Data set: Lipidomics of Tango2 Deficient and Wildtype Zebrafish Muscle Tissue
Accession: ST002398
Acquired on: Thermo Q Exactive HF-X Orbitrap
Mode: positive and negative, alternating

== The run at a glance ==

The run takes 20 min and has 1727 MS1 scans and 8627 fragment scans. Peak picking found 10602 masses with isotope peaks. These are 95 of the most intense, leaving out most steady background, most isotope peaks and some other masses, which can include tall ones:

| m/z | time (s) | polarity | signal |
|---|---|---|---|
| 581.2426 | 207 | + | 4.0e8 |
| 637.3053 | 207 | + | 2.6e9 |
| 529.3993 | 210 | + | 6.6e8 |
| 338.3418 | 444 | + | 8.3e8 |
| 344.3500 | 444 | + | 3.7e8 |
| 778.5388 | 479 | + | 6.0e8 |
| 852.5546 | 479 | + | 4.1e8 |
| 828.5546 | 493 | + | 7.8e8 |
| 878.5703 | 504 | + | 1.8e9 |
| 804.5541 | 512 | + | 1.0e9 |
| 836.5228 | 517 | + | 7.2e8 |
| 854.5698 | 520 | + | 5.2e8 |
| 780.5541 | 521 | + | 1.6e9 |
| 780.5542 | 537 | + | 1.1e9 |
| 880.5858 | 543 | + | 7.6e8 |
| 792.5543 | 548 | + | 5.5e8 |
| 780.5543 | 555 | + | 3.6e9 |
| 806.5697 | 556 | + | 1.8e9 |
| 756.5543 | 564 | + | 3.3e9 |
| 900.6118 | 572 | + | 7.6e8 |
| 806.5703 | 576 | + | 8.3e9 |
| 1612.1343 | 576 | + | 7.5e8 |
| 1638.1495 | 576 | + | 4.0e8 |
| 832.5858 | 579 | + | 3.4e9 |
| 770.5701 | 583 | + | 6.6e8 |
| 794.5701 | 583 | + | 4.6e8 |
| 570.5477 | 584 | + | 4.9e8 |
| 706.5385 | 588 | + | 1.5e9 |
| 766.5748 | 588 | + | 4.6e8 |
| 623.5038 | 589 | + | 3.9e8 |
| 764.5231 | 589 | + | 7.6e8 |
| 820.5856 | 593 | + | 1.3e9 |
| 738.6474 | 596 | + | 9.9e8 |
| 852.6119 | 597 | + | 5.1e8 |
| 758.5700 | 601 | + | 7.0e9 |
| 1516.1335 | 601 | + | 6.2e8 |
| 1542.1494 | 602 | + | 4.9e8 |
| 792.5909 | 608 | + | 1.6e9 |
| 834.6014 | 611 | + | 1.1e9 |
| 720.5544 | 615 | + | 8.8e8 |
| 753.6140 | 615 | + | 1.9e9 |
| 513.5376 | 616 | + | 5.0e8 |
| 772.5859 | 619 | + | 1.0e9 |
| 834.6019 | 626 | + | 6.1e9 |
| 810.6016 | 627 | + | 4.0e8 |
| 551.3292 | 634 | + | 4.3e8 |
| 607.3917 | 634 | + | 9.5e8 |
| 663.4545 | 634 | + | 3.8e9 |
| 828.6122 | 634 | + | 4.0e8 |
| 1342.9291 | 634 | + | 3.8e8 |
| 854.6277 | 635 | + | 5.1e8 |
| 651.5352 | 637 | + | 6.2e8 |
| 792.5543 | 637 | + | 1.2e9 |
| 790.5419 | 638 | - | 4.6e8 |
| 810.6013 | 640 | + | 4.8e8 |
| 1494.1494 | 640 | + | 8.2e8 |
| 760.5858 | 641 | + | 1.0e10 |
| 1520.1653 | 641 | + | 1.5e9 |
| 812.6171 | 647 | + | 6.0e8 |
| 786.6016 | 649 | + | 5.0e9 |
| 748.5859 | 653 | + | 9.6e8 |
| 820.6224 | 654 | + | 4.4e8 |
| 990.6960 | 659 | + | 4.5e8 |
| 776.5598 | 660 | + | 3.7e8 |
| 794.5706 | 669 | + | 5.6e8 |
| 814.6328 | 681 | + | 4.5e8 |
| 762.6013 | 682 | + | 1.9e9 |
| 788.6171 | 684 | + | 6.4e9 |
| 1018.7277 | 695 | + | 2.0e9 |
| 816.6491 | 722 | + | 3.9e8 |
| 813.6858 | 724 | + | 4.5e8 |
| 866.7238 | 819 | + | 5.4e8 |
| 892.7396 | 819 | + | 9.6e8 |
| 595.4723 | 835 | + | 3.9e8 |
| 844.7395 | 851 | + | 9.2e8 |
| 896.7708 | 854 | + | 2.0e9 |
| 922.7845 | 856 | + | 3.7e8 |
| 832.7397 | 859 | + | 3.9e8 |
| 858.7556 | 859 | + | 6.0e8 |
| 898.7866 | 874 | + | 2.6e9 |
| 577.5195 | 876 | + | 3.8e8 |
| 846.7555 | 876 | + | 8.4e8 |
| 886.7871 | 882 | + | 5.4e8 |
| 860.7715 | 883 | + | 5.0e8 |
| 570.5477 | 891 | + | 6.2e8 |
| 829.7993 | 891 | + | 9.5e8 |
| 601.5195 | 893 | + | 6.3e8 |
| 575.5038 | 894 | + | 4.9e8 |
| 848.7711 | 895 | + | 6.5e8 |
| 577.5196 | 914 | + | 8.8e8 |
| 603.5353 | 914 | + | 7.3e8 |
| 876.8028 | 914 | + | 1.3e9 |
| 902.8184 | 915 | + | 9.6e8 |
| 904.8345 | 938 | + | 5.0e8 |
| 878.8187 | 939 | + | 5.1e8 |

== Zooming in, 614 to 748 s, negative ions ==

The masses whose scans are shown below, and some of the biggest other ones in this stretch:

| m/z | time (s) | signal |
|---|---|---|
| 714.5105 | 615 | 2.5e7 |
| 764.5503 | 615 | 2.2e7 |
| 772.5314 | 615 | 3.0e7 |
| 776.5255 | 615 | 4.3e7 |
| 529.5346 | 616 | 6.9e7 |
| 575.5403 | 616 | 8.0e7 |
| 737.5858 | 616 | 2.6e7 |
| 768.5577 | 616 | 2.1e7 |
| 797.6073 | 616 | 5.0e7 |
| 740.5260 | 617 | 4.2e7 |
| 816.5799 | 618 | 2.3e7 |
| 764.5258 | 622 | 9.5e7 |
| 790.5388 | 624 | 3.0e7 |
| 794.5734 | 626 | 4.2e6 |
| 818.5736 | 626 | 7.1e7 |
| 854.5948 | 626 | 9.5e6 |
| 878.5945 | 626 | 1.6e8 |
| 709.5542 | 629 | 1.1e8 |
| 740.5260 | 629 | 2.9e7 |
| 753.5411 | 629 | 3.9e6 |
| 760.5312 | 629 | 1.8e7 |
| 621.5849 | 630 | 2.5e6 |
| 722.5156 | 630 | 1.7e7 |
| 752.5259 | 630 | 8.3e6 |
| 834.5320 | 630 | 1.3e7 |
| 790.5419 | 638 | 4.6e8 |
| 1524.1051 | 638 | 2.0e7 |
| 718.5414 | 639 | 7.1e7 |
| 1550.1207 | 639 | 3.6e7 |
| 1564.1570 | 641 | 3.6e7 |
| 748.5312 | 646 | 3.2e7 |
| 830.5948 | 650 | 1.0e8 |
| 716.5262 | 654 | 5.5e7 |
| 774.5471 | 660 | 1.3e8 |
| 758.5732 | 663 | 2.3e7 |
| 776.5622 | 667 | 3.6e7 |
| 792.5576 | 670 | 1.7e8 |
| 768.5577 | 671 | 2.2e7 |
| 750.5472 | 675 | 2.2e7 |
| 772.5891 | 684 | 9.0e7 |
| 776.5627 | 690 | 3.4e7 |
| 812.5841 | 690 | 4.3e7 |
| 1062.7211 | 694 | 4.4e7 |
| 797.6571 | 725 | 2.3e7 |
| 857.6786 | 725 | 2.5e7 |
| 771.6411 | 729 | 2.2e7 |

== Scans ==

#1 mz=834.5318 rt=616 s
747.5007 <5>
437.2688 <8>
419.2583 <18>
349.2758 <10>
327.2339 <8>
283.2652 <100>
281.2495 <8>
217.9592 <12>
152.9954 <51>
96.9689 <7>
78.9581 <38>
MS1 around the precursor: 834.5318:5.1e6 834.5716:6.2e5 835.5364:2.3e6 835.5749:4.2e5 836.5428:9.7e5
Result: The ion is C46H77NO10P-. Likely class: Glycerophospholipids.
Annotated peaks: 281.2495 C18H33O2-; 283.2652 C18H35O2-; 327.2339 C22H31O2-; 349.2758 C22H37O3-; 419.2583 C21H40O6P-; 437.2688 C21H42O7P-; 747.5007 C43H72O8P-

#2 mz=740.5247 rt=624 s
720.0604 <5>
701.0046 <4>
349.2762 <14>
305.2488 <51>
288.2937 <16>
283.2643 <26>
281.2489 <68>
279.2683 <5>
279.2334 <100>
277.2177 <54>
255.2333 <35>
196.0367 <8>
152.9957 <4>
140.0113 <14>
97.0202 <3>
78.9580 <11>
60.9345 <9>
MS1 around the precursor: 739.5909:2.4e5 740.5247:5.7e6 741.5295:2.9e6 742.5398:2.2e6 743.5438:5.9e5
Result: Fragments are those of a phosphatidylethanolamine. Mass fits PE 36:3, C41H76NO8P, as [M-H]-. Sum composition; the individual chains are not resolved.
Annotated peaks: 140.0113 C6H4O4-•; 255.2333 C16H31O2-; 277.2177 C18H29O2-; 279.2334 C18H31O2-; 281.2489 C18H33O2-; 283.2643 C18H35O2-; 305.2488 C20H33O2-; 349.2762 C22H37O3-

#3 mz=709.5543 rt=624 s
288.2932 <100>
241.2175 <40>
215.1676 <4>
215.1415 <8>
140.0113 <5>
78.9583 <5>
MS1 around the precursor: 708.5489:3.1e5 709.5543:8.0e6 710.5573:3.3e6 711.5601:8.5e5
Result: Formula candidates: C37H78N2O8P- 0.10.

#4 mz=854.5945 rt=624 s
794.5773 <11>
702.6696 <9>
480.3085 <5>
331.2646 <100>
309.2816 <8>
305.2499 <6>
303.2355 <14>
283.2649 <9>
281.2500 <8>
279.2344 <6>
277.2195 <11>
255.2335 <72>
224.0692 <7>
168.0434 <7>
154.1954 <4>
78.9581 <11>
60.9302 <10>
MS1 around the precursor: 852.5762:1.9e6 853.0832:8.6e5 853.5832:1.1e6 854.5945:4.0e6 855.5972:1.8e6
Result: phosphatidylcholine; PC 16:0_22:4; C46H84NO8P; [M+HCOO]-.
Annotated peaks: 168.0434 C4H11NO4P-; 224.0692 C7H15NO5P-; 255.2335 C16H31O2-; 277.2195 C18H29O2-; 279.2344 C18H31O2-; 281.2500 C18H33O2-; 283.2649 C18H35O2-; 303.2355 C20H31O2-; 305.2499 C20H33O2-; 309.2816 C20H37O2-; 331.2646 C22H35O2-; 794.5773 C45H81NO8P-

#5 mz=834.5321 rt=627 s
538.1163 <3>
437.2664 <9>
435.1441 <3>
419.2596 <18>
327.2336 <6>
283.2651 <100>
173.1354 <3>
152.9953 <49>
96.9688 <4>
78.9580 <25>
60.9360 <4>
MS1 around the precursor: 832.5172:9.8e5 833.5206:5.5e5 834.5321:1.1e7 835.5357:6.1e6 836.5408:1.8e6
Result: Ion C46H77NO10P-, likely [M-H]- of C46H78NO10P; structure open. Likely class: Glycerophospholipids.
Annotated peaks: 283.2651 C18H35O2-

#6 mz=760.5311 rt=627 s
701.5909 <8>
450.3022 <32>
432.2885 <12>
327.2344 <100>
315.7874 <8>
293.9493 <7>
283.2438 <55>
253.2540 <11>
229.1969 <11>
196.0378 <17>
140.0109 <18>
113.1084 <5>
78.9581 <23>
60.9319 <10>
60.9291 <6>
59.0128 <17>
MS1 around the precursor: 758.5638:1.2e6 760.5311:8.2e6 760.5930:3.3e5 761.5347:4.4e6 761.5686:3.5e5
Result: Ion C44H75NO7P-, likely [M-H]- of C44H76NO7P; structure open. Likely class: Glycerophospholipids.
Annotated peaks: 196.0378 C5H11NO5P-; 229.1969 C17H25-; 253.2540 C17H33O-; 283.2438 C21H31-; 327.2344 C22H31O2-; 432.2885 C22H43NO5P-

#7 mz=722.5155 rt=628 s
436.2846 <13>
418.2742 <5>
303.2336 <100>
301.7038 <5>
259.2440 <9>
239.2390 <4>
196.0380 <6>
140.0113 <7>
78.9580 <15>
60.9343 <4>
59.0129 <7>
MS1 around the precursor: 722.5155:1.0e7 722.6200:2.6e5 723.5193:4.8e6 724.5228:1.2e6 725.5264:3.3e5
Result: Ion C41H73NO7P-, likely [M-H]- of C41H74NO7P; structure open. Likely class: Glycerophospholipids.
Annotated peaks: 196.0380 C5H11NO5P-; 239.2390 C16H31O-; 259.2440 C19H31-; 303.2336 C20H31O2-; 418.2742 C21H41NO5P-; 436.2846 C21H43NO6P-

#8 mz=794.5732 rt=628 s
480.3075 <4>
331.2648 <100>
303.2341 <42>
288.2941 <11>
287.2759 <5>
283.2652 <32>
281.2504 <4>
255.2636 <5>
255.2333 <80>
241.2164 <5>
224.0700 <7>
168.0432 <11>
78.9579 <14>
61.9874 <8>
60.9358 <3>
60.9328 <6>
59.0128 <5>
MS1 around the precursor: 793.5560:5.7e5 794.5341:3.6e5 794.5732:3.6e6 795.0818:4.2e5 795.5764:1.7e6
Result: Ion C45H81NO8P-, likely [M-H]- of C45H82NO8P; structure open. Likely class: Glycerophospholipids.
Annotated peaks: 168.0432 C4H11NO4P-; 224.0700 C7H15NO5P-; 255.2333 C16H31O2-; 283.2652 C18H35O2-; 287.2759 C21H35-; 303.2341 C20H31O2-; 331.2648 C22H35O2-
Structure candidates for C45H82NO8P [M-H]-, most likely first: PE-NMe2(16:0/22:4(7Z,10Z,13Z,16Z)), CCCCCC=CCC=CCC=CCC=CCCCCCC(=O)OC(COC(=O)CCCCCCCCCCCCCCC)COP(=O)(O)OCCN(C)C: 0.17; PE-NMe2(22:4(7Z,10Z,13Z,16Z)/16:0), CCCCCC=CCC=CCC=CCC=CCCCCCC(=O)OCC(COP(=O)(O)OCCN(C)C)OC(=O)CCCCCCCCCCCCCCC: 0.11; PE-NMe2(20:3(8Z,11Z,14Z)/18:1(9Z)), CCCCCC=CCC=CCC=CCCCCCCC(=O)OCC(COP(=O)(O)OCCN(C)C)OC(=O)CCCCCCCC=CCCCCCCCC: 0.05; none of these: 0.67

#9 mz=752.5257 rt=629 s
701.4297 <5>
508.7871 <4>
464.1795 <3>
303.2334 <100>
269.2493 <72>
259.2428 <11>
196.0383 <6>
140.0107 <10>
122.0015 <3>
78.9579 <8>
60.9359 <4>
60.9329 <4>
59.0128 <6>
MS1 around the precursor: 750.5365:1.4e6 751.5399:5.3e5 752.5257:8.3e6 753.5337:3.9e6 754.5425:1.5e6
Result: [M-H]- of PE 17:0_20:4, C42H76NO8P (rule-based lipid annotation).
Annotated peaks: 196.0383 C5H11NO5P-; 269.2493 C17H33O2-; 303.2334 C20H31O2-

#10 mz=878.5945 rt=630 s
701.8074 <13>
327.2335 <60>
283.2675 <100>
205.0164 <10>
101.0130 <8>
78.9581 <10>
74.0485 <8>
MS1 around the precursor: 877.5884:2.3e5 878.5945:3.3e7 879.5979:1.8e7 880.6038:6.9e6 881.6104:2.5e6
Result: Tentative composition C49H85NO10P-. This ion alone may not settle the call. Much of the strong signal is not assigned to this ion.

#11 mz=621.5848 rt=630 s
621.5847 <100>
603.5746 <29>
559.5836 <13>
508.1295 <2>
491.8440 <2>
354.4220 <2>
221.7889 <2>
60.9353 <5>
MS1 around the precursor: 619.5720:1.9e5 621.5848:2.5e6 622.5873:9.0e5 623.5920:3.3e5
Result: The ion is C40H77O4-. Likely class: Fatty Acyls.
Annotated peaks: 559.5836 C39H75O-; 603.5746 C40H75O3-; 621.5847 precursor

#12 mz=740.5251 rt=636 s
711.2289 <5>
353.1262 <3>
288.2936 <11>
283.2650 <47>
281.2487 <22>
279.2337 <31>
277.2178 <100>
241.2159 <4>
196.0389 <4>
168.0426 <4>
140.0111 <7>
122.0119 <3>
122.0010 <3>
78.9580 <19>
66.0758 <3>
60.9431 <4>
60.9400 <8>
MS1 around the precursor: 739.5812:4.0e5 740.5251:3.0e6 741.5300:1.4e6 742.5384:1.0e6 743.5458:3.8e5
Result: phosphatidylethanolamine; PE 36:3; C41H76NO8P; [M-H]-.
Annotated peaks: 196.0389 C5H11NO5P-; 277.2178 C18H29O2-; 279.2337 C18H31O2-; 281.2487 C18H33O2-; 283.2650 C18H35O2-

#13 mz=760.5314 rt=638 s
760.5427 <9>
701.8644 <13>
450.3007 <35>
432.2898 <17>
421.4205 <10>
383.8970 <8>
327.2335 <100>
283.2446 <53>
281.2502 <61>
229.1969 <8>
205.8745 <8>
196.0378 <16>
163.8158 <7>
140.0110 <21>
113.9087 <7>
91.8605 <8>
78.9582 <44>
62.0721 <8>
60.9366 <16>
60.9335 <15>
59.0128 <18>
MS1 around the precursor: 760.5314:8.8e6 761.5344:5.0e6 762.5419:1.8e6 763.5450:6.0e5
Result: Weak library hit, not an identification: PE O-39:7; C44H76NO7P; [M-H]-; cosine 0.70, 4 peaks.

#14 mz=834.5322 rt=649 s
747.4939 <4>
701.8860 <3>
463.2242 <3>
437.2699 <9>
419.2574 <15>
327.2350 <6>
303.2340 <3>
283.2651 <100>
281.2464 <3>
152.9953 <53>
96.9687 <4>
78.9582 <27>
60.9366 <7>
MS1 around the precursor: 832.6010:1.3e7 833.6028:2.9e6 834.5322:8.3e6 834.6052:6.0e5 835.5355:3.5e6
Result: This mass peaks at the same time as that of scan 9, and together they fit one molecule, C42H76NO8P, as [M-H]- there and [M-H+CH3COONa]- here. Without that clue: Ion C46H77NO10P-, likely [M-H]- of C46H78NO10P; structure open. Likely class: Glycerophospholipids.
Annotated peaks: 283.2651 C18H35O2-; 327.2350 C22H31O2-; 419.2574 C21H40O6P-

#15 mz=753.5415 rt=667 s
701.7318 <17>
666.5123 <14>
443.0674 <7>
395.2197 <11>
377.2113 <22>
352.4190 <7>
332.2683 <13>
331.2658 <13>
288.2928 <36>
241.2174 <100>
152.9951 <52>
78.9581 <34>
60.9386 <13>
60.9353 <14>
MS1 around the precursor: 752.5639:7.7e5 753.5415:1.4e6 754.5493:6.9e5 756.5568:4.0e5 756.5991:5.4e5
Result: Formula candidates: C38H78N2O10P- 0.34.

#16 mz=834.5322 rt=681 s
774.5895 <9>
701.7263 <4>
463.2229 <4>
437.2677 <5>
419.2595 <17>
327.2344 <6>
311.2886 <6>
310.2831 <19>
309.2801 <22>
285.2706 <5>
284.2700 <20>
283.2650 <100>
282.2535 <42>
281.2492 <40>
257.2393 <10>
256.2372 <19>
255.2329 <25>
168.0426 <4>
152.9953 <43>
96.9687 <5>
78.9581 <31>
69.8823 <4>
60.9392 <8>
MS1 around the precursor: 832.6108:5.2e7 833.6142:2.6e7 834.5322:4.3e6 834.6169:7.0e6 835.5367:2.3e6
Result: This mass peaks at the same time as that of scan 9, and together they fit one molecule, C42H76NO8P, as [M-H]- there and [M-H+CH3COONa]- here. From this scan alone: Probably PS 40:6, C46H78NO10P, as [M-H]-. The spectrum may be mixed.
Annotated peaks: 255.2329 C16H31O2-; 281.2492 C18H33O2-; 283.2650 C18H35O2-; 309.2801 C20H37O2-; 327.2344 C22H31O2-; 437.2677 C21H42O7P-

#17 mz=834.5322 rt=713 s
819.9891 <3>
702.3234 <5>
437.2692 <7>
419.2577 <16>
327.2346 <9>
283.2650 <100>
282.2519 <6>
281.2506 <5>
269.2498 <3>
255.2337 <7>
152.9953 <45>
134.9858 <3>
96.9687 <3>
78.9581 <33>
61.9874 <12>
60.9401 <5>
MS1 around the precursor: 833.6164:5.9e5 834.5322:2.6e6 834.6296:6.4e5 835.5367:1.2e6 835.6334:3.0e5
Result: This mass peaks at the same time as that of scan 9, and together they fit one molecule, C42H76NO8P, as [M-H]- there and [M-H+CH3COONa]- here. From this scan alone: The ion is C46H77NO10P-. Likely class: Glycerophospholipids.
Annotated peaks: 255.2337 C16H31O2-; 281.2506 C18H33O2-; 283.2650 C18H35O2-; 327.2346 C22H31O2-; 419.2577 C21H40O6P-; 437.2692 C21H42O7P-

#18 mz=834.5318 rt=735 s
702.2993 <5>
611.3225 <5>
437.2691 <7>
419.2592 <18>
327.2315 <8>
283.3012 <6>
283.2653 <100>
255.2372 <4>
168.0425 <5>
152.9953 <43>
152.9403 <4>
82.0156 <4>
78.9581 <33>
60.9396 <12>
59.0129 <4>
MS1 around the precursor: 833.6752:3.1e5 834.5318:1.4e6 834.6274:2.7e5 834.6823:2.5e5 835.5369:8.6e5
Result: This mass peaks at the same time as that of scan 9, and the two masses fit one molecule, C42H76NO8P, as [M-H]- there and [M-H+CH3COONa]- here. Without that clue: Ion C46H77NO10P-, likely [M-H]- of C46H78NO10P; structure open. Likely class: Glycerophospholipids.
Annotated peaks: 283.2653 C18H35O2-; 283.3012 C19H39O-; 327.2315 C15H36O5P-; 437.2691 C21H42O7P-

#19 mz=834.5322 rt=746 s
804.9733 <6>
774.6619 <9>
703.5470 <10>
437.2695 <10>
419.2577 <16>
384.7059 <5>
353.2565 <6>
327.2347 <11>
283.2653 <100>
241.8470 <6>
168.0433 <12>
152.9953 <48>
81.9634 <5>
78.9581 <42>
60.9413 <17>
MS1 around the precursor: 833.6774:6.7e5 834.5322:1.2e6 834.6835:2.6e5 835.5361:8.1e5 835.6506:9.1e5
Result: This mass peaks at the same time as that of scan 9, and together they fit one molecule, C42H76NO8P, as [M-H]- there and [M-H+CH3COONa]- here. Without that clue: Ion C46H77NO10P-, likely [M-H]- of C46H78NO10P; structure open. Likely class: Glycerophospholipids. A better scan would help confirm this.
Annotated peaks: 168.0433 C4H11NO4P-; 283.2653 C18H35O2-; 327.2347 C22H31O2-; 353.2565 C17H37O7-; 419.2577 C21H40O6P-; 703.5470 C43H76O5P-

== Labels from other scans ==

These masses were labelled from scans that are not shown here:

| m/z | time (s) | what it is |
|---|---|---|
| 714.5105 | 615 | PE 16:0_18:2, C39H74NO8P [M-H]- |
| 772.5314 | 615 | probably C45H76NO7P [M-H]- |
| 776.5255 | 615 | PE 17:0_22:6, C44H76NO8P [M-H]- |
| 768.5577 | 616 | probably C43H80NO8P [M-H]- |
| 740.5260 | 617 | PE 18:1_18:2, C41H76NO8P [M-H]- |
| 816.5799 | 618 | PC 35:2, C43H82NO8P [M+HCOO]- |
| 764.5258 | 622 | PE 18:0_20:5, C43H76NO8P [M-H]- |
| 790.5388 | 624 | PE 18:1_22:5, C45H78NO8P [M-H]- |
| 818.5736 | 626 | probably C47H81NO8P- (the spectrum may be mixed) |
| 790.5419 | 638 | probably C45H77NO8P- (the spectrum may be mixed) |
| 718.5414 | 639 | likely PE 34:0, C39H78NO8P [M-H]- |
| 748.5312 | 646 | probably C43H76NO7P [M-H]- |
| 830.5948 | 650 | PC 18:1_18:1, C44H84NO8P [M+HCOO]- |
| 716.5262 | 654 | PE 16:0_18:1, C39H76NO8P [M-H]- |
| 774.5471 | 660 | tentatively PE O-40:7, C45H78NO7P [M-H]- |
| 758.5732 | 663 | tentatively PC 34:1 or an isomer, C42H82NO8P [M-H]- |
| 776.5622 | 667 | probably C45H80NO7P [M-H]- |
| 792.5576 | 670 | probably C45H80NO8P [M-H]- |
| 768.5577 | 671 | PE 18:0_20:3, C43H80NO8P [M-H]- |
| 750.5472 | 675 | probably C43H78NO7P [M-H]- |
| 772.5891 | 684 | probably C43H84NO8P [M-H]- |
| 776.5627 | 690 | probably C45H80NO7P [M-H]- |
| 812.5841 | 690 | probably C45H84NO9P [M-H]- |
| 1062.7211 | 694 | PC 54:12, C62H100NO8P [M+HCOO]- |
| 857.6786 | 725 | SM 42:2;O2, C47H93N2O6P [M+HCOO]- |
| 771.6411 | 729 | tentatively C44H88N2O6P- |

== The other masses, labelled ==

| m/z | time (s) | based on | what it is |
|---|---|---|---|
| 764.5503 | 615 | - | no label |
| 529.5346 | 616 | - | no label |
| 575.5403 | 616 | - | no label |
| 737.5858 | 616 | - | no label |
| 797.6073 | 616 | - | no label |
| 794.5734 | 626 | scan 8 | probably C45H82NO8P [M-H]- |
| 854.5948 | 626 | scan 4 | PC 16:0_22:4, C46H84NO8P [M+HCOO]- |
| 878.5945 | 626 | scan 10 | tentatively C49H85NO10P- (the spectrum may be mixed) |
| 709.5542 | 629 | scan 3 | no label |
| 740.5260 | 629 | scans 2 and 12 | PE 36:3, C41H76NO8P [M-H]- |
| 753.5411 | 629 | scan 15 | no label |
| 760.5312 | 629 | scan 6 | probably C44H76NO7P [M-H]- |
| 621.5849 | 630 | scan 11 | C40H77O4- |
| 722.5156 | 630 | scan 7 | probably C41H74NO7P [M-H]- |
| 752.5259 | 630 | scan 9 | PE 17:0_20:4, C42H76NO8P [M-H]- |
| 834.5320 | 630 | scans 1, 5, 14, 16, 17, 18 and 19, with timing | likely PS 40:6, C46H78NO10P [M-H]- (the spectrum may be mixed), though it may just be [M-H+CH3COONa]- of the molecule that gives 752.5259 (PE 17:0_20:4) |
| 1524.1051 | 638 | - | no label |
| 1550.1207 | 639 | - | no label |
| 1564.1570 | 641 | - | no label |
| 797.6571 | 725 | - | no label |